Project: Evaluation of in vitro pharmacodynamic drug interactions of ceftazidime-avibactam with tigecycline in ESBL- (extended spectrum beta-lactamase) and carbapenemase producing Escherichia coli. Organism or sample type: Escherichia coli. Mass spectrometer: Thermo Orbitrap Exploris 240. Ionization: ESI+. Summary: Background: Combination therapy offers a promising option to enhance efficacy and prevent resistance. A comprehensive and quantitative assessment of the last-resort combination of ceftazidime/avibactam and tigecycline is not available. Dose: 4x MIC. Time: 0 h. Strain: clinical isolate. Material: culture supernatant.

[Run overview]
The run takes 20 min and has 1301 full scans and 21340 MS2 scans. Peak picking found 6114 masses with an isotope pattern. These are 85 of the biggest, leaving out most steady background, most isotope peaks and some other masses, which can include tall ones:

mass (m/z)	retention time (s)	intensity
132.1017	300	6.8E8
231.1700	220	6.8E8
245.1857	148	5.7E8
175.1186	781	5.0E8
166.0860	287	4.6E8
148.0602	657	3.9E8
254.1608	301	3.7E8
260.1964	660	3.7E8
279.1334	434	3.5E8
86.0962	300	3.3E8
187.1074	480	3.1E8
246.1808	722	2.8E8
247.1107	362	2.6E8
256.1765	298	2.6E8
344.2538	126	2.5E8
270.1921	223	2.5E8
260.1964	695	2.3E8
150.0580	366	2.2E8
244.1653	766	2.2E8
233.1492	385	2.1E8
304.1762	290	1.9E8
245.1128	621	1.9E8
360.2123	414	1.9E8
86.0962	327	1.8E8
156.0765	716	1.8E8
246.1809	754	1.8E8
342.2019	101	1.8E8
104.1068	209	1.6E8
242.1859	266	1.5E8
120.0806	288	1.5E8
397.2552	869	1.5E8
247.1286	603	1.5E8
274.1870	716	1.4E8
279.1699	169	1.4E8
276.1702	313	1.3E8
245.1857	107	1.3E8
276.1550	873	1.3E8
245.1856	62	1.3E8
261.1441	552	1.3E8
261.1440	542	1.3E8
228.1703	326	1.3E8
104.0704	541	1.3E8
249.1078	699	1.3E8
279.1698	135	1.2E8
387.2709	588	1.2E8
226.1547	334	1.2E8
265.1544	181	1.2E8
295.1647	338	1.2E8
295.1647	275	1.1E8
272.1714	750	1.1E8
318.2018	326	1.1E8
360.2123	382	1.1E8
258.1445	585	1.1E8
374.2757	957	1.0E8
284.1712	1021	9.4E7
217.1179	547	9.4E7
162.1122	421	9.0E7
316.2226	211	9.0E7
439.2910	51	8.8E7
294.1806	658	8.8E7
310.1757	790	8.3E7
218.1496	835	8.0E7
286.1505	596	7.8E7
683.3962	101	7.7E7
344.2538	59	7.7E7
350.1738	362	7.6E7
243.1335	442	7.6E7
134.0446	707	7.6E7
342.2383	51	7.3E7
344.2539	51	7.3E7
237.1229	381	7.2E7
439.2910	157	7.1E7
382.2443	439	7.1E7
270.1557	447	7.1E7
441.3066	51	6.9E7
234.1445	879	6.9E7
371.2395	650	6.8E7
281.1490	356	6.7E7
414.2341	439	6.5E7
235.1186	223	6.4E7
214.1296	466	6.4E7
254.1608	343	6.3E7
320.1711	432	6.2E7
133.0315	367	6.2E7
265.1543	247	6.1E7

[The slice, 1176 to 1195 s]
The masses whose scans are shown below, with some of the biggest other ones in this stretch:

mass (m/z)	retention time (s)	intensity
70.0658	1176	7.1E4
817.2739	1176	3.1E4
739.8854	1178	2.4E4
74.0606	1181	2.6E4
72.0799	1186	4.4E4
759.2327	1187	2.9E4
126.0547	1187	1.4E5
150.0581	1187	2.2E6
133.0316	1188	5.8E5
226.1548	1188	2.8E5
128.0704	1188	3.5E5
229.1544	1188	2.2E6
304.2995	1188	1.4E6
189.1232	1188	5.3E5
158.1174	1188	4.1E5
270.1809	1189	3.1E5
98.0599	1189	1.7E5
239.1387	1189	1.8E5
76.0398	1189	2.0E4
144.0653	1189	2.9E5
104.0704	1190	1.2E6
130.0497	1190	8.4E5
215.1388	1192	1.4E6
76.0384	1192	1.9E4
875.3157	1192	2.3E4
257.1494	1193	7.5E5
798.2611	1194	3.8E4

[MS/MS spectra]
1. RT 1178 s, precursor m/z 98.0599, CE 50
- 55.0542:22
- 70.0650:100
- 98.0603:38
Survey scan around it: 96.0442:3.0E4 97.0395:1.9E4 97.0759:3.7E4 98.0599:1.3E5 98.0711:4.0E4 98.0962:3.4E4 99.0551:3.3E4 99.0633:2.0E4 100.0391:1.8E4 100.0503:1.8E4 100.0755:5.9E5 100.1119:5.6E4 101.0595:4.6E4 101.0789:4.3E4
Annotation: Composition C5H8NO+; not identified further.
Assigned peaks: 98.0603 C5H8NO+ precursor | 70.0650 C4H8N+ (loss of CO) | 55.0542 C4H7+ (loss of HNCO)
Structure candidates for C5H9NO2 [M+H-H2O]+, most likely first: Proline, O=C(O)C1CCCN1, p=18% | other, p=82%

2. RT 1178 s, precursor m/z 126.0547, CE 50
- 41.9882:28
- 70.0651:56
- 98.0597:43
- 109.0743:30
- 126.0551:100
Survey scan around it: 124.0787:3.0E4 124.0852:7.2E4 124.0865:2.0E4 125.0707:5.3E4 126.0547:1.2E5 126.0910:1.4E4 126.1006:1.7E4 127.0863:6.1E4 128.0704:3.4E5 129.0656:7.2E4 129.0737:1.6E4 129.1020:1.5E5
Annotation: Composition C6H8NO2+; not identified further.
Assigned peaks: 126.0551 C6H8NO2+ precursor | 98.0597 C5H8NO+ (loss of CO) | 70.0651 C4H8N+ (loss of C2O2)

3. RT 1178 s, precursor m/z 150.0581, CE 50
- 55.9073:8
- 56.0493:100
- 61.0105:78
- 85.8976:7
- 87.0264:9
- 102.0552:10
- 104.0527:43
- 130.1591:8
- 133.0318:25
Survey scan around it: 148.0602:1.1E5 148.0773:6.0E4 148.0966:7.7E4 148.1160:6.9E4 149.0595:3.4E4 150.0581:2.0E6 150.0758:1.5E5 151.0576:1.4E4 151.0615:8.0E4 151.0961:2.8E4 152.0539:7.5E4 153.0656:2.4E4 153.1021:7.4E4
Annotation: [M+H]+, C5H11NO2S, CSCCC(N)C(=O)O, Methionine [level 2]. Belongs to Carboxylic acids and derivatives.
Assigned peaks: 133.0318 C5H9O2S+ (loss of NH3) | 104.0527 C4H10NS+ (loss of CH2O2) | 102.0552 C4H8NO2+ (loss of CH4S) | 61.0105 C2H5S+ (loss of C3H7NO2) | 56.0493 C3H6N+ (loss of C2H6O2S)

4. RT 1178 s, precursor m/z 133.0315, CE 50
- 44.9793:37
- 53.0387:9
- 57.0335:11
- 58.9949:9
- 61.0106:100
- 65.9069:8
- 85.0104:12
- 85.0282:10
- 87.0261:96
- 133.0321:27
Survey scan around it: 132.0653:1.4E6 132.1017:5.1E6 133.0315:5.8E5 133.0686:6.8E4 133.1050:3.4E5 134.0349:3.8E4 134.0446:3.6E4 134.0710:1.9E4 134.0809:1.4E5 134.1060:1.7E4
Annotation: Composition C5H9O2S+; not identified further.
Assigned peaks: 133.0321 C5H9O2S+ precursor | 87.0261 C4H7S+ (loss of CH2O2) | 85.0282 C4H5O2+ (loss of CH4S) | 85.0104 C4H5S+ (loss of CH4O2) | 61.0106 C2H5S+ (loss of C3H4O2) | 58.9949 C2H3S+ (loss of C3H6O2) | 57.0335 C3H5O+ (loss of C2H4OS) | 53.0387 C4H5+ (loss of CH4O2S) | 44.9793 CHS+ (loss of C4H8O2)

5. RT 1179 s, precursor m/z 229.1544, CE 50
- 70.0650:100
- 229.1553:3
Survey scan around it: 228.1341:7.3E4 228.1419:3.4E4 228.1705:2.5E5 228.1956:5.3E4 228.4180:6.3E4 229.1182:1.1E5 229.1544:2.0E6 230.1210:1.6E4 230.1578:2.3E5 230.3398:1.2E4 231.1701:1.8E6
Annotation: Composition C11H21N2O3+; not identified further.
Assigned peaks: 229.1553 C11H21N2O3+ precursor | 70.0650 C4H8N+ (loss of C7H13NO3)
Structure candidates for C11H20N2O3 [M+H]+, most likely first: Pro-ile, CCC(C)C(NC(=O)C1CCCN1)C(=O)O, p=12% | other, p=88%

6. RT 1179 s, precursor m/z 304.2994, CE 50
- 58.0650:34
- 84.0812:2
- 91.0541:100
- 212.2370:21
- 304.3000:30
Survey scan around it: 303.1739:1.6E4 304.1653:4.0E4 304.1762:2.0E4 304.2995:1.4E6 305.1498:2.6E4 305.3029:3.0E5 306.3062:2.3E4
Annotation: Composition C21H38N+; not identified further. Likely class: Benzene and substituted derivatives.
Assigned peaks: 304.3000 C21H38N+ precursor | 212.2370 C14H30N+ (loss of C7H8) | 91.0541 C7H7+ | 58.0650 C3H8N+

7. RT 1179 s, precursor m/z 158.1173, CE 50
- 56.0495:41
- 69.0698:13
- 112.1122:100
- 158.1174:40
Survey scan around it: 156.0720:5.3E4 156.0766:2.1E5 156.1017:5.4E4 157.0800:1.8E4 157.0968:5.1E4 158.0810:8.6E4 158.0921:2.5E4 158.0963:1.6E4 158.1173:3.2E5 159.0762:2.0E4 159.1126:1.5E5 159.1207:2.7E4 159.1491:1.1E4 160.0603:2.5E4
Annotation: Composition C8H16NO2+; not identified further. Likely class: Carboxylic acids and derivatives.
Assigned peaks: 158.1174 C8H16NO2+ precursor | 112.1122 C7H14N+ (loss of CH2O2) | 69.0698 C5H9+ (loss of C3H7NO2) | 56.0495 C3H6N+ (loss of C5H10O2)
Structure candidates for C8H15NO2 [M+H]+, most likely first: 2-piperidin-1-ylpropanoic acid, CC(C(=O)O)N1CCCCC1, p=7% | 4,4,5-trimethylpyrrolidine-2-carboxylic acid, CC1NC(C(=O)O)CC1(C)C, p=3% | other, p=90%

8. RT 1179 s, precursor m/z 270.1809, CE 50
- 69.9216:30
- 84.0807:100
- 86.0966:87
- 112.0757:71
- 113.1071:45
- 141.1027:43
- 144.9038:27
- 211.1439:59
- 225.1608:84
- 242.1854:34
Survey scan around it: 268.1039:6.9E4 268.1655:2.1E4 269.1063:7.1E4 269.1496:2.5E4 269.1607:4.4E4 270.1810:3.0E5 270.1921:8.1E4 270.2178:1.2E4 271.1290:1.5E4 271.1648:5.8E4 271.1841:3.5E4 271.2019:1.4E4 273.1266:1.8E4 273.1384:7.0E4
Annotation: Composition C13H24N3O3+; not identified further. Likely class: Carboxylic acids and derivatives.
Assigned peaks: 242.1854 C12H24N3O2+ (loss of CO) | 211.1439 C11H19N2O2+ (loss of C2H5NO) | 141.1027 C7H13N2O+ (loss of C6H11NO2) | 113.1071 C6H13N2+ (loss of C7H11NO3) | 112.0757 C6H10NO+ (loss of C7H14N2O2) | 86.0966 C5H12N+ (loss of C8H12N2O3) | 84.0807 C5H10N+ (loss of C8H14N2O3)

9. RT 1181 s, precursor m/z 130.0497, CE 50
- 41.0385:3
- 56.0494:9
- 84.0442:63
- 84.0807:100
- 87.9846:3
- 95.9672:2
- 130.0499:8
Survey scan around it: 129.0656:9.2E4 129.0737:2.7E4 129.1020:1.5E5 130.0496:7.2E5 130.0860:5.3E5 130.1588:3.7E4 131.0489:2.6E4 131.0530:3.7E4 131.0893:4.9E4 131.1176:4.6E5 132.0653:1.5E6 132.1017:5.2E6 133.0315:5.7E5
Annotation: Composition C5H8NO3+; not identified further. Some main peaks are unassigned, so the spectrum may be mixed.

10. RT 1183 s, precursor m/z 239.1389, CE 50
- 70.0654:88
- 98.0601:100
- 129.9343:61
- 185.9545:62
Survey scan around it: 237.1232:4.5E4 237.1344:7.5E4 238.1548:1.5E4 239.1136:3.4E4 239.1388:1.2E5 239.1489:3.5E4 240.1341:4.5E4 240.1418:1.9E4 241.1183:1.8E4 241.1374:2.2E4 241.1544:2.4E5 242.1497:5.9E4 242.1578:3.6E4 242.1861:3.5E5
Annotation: Tentative composition C12H19N2O3+.
Assigned peaks: 98.0601 C5H8NO+ (loss of C7H11NO2) | 70.0654 C4H8N+ (loss of C8H11NO3)

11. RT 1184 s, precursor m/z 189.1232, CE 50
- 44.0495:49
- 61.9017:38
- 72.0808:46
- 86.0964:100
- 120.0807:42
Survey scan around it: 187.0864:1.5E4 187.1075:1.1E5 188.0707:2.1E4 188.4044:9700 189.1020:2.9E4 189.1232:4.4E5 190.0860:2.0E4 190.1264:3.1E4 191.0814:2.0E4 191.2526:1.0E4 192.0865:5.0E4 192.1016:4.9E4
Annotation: C8H17N2O3+; most likely C8H16N2O3 as [M+H]+. No structure assigned. Likely class: Carboxylic acids and derivatives.
Assigned peaks: 86.0964 C5H12N+ (loss of C3H5NO3) | 72.0808 C4H10N+ (loss of C4H7NO3) | 44.0495 C2H6N+ (loss of C6H11NO3)
Structure candidates for C8H16N2O3 [M+H]+, most likely first: Gly-Ile, CCC(C)C(NC(=O)CN)C(=O)O, p=15% | other, p=85%

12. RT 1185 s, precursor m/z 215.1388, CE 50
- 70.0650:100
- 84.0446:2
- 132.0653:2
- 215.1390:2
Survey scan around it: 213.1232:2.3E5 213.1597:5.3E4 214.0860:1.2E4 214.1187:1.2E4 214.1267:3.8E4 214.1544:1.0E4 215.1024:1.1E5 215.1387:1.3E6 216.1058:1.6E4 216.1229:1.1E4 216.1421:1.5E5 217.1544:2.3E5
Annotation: [M+H]+ of C10H18N2O3; probably H-Pro-Val-OH, CC(C)C(NC(=O)C1CCCN1)C(=O)O or a near isomer. Likely class: Carboxylic acids and derivatives.
Assigned peaks: 215.1390 C10H19N2O3+ precursor | 70.0650 C4H8N+ (loss of C6H11NO3)

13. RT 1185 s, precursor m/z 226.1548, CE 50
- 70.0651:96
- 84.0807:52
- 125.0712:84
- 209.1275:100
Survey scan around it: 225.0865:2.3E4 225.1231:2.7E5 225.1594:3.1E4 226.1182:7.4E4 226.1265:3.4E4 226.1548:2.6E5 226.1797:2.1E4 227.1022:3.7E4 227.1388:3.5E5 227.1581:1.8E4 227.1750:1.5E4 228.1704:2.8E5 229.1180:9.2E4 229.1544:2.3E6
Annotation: C11H20N3O2+; most likely C11H19N3O2 as [M+H]+. No structure assigned. Likely class: Carboxylic acids and derivatives.
Assigned peaks: 209.1275 C11H17N2O2+ (loss of NH3) | 125.0712 C6H9N2O+ (loss of C5H11NO) | 84.0807 C5H10N+ (loss of C6H10N2O2) | 70.0651 C4H8N+ (loss of C7H12N2O2)

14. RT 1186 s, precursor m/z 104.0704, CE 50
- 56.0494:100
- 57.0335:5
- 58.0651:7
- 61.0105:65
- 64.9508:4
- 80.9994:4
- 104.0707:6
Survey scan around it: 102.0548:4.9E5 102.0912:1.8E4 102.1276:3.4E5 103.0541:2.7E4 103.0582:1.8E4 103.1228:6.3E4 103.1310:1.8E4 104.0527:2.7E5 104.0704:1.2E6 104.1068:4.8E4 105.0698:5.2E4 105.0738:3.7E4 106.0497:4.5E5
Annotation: C4H10NO2+; most likely C4H9NO2 as [M+H]+. No structure assigned.
Assigned peaks: 104.0707 C4H10NO2+ precursor | 58.0651 C3H8N+ (loss of CH2O2) | 57.0335 C3H5O+ (loss of CH5NO) | 56.0494 C3H6N+ (loss of CH4O2)
Structure candidates for C4H9NO2 [M+H]+, most likely first: (3-aminooxetan-3-yl)methanol, NC1(CO)COC1, p=11% | other, p=89%

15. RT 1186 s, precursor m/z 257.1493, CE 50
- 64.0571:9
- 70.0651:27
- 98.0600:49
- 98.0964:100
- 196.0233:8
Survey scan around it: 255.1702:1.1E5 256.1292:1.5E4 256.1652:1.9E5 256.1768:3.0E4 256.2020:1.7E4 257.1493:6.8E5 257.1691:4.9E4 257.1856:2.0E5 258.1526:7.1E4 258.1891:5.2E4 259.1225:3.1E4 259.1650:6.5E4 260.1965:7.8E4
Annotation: C12H21N2O4+; most likely C12H20N2O4 as [M+H]+. No structure assigned. Likely class: Carboxylic acids and derivatives.
Assigned peaks: 98.0964 C6H12N+ (loss of C6H9NO4) | 98.0600 C5H8NO+ (loss of C7H13NO3) | 70.0651 C4H8N+ (loss of C8H13NO4)
Structure candidates for C12H20N2O4 [M+H]+, most likely first: CCC(C)C(NC(=O)CN1CCCC1=O)C(=O)O, p=10% | CC(C)CC(NC(=O)C1CCCN1C=O)C(=O)O (in silico), p=6% | CCC(C)C(NC(=O)C1CCCN1C=O)C(=O)O (in silico), p=5% | CC(C)CC(NC(=O)CN1CCCC1=O)C(=O)O, p=3% | other, p=76%

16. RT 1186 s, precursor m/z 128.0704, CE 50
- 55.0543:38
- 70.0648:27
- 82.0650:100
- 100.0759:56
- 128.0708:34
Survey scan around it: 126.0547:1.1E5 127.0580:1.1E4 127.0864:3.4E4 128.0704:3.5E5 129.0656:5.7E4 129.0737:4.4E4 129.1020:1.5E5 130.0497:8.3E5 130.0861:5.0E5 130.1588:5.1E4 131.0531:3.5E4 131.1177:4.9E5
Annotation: C6H10NO2+; most likely C6H9NO2 as [M+H]+. No structure assigned.
Assigned peaks: 128.0708 C6H10NO2+ precursor | 100.0759 C5H10NO+ (loss of CO) | 82.0650 C5H8N+ (loss of CH2O2) | 70.0648 C4H8N+ (loss of C2H2O2) | 55.0543 C4H7+ (loss of C2H3NO2)

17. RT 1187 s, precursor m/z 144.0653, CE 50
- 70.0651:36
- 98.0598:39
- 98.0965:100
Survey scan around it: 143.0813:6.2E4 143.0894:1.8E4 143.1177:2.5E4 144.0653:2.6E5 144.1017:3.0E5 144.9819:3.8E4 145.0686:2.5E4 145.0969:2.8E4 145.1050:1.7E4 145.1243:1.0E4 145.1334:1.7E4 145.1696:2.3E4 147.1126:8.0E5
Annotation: C6H10NO3+; most likely C6H9NO3 as [M+H]+. No structure assigned. Some main peaks are unassigned, so the spectrum may be mixed. The spectrum may be mixed.

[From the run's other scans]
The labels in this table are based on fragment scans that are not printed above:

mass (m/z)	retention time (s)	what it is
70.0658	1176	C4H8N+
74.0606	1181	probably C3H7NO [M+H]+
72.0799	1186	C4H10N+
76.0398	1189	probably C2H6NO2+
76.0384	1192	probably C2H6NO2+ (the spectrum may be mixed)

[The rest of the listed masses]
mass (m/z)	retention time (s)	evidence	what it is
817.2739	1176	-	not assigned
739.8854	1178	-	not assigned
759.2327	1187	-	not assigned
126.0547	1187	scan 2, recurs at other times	C6H8NO2+ (perhaps background, or a peak's tail)
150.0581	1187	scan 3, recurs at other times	putatively Methionine, C5H11NO2S [M+H]+ (perhaps background, or a peak's tail)
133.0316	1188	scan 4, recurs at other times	C5H9O2S+ (perhaps background, or a peak's tail)
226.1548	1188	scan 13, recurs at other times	probably C11H19N3O2 [M+H]+ (perhaps background, or a peak's tail)
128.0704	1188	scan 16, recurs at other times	probably C6H9NO2 [M+H]+ (perhaps background, or a peak's tail)
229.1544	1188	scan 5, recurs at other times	C11H21N2O3+ (perhaps background, or a peak's tail)
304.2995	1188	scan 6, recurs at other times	C21H38N+ (perhaps background, or a peak's tail)
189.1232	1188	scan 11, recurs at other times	probably C8H16N2O3 [M+H]+ (perhaps background, or a peak's tail)
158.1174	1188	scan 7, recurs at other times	C8H16NO2+ (perhaps background, or a peak's tail)
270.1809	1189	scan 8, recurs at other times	C13H24N3O3+ (perhaps background, or a peak's tail)
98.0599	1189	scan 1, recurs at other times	C5H8NO+ (perhaps background, or a peak's tail)
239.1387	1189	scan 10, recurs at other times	tentatively C12H19N2O3+ (perhaps background, or a peak's tail)
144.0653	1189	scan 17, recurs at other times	probably C6H9NO3 [M+H]+ (the spectrum may be mixed) (perhaps background, or a peak's tail)
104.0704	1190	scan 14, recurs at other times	probably C4H9NO2 [M+H]+ (perhaps background, or a peak's tail)
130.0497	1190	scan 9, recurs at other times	probably C5H8NO3+ (the spectrum may be mixed) (perhaps background, or a peak's tail)
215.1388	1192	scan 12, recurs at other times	likely H-Pro-Val-OH or an isomer, C10H18N2O3 [M+H]+ (perhaps background, or a peak's tail)
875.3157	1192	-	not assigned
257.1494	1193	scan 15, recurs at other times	probably C12H20N2O4 [M+H]+ (perhaps background, or a peak's tail)
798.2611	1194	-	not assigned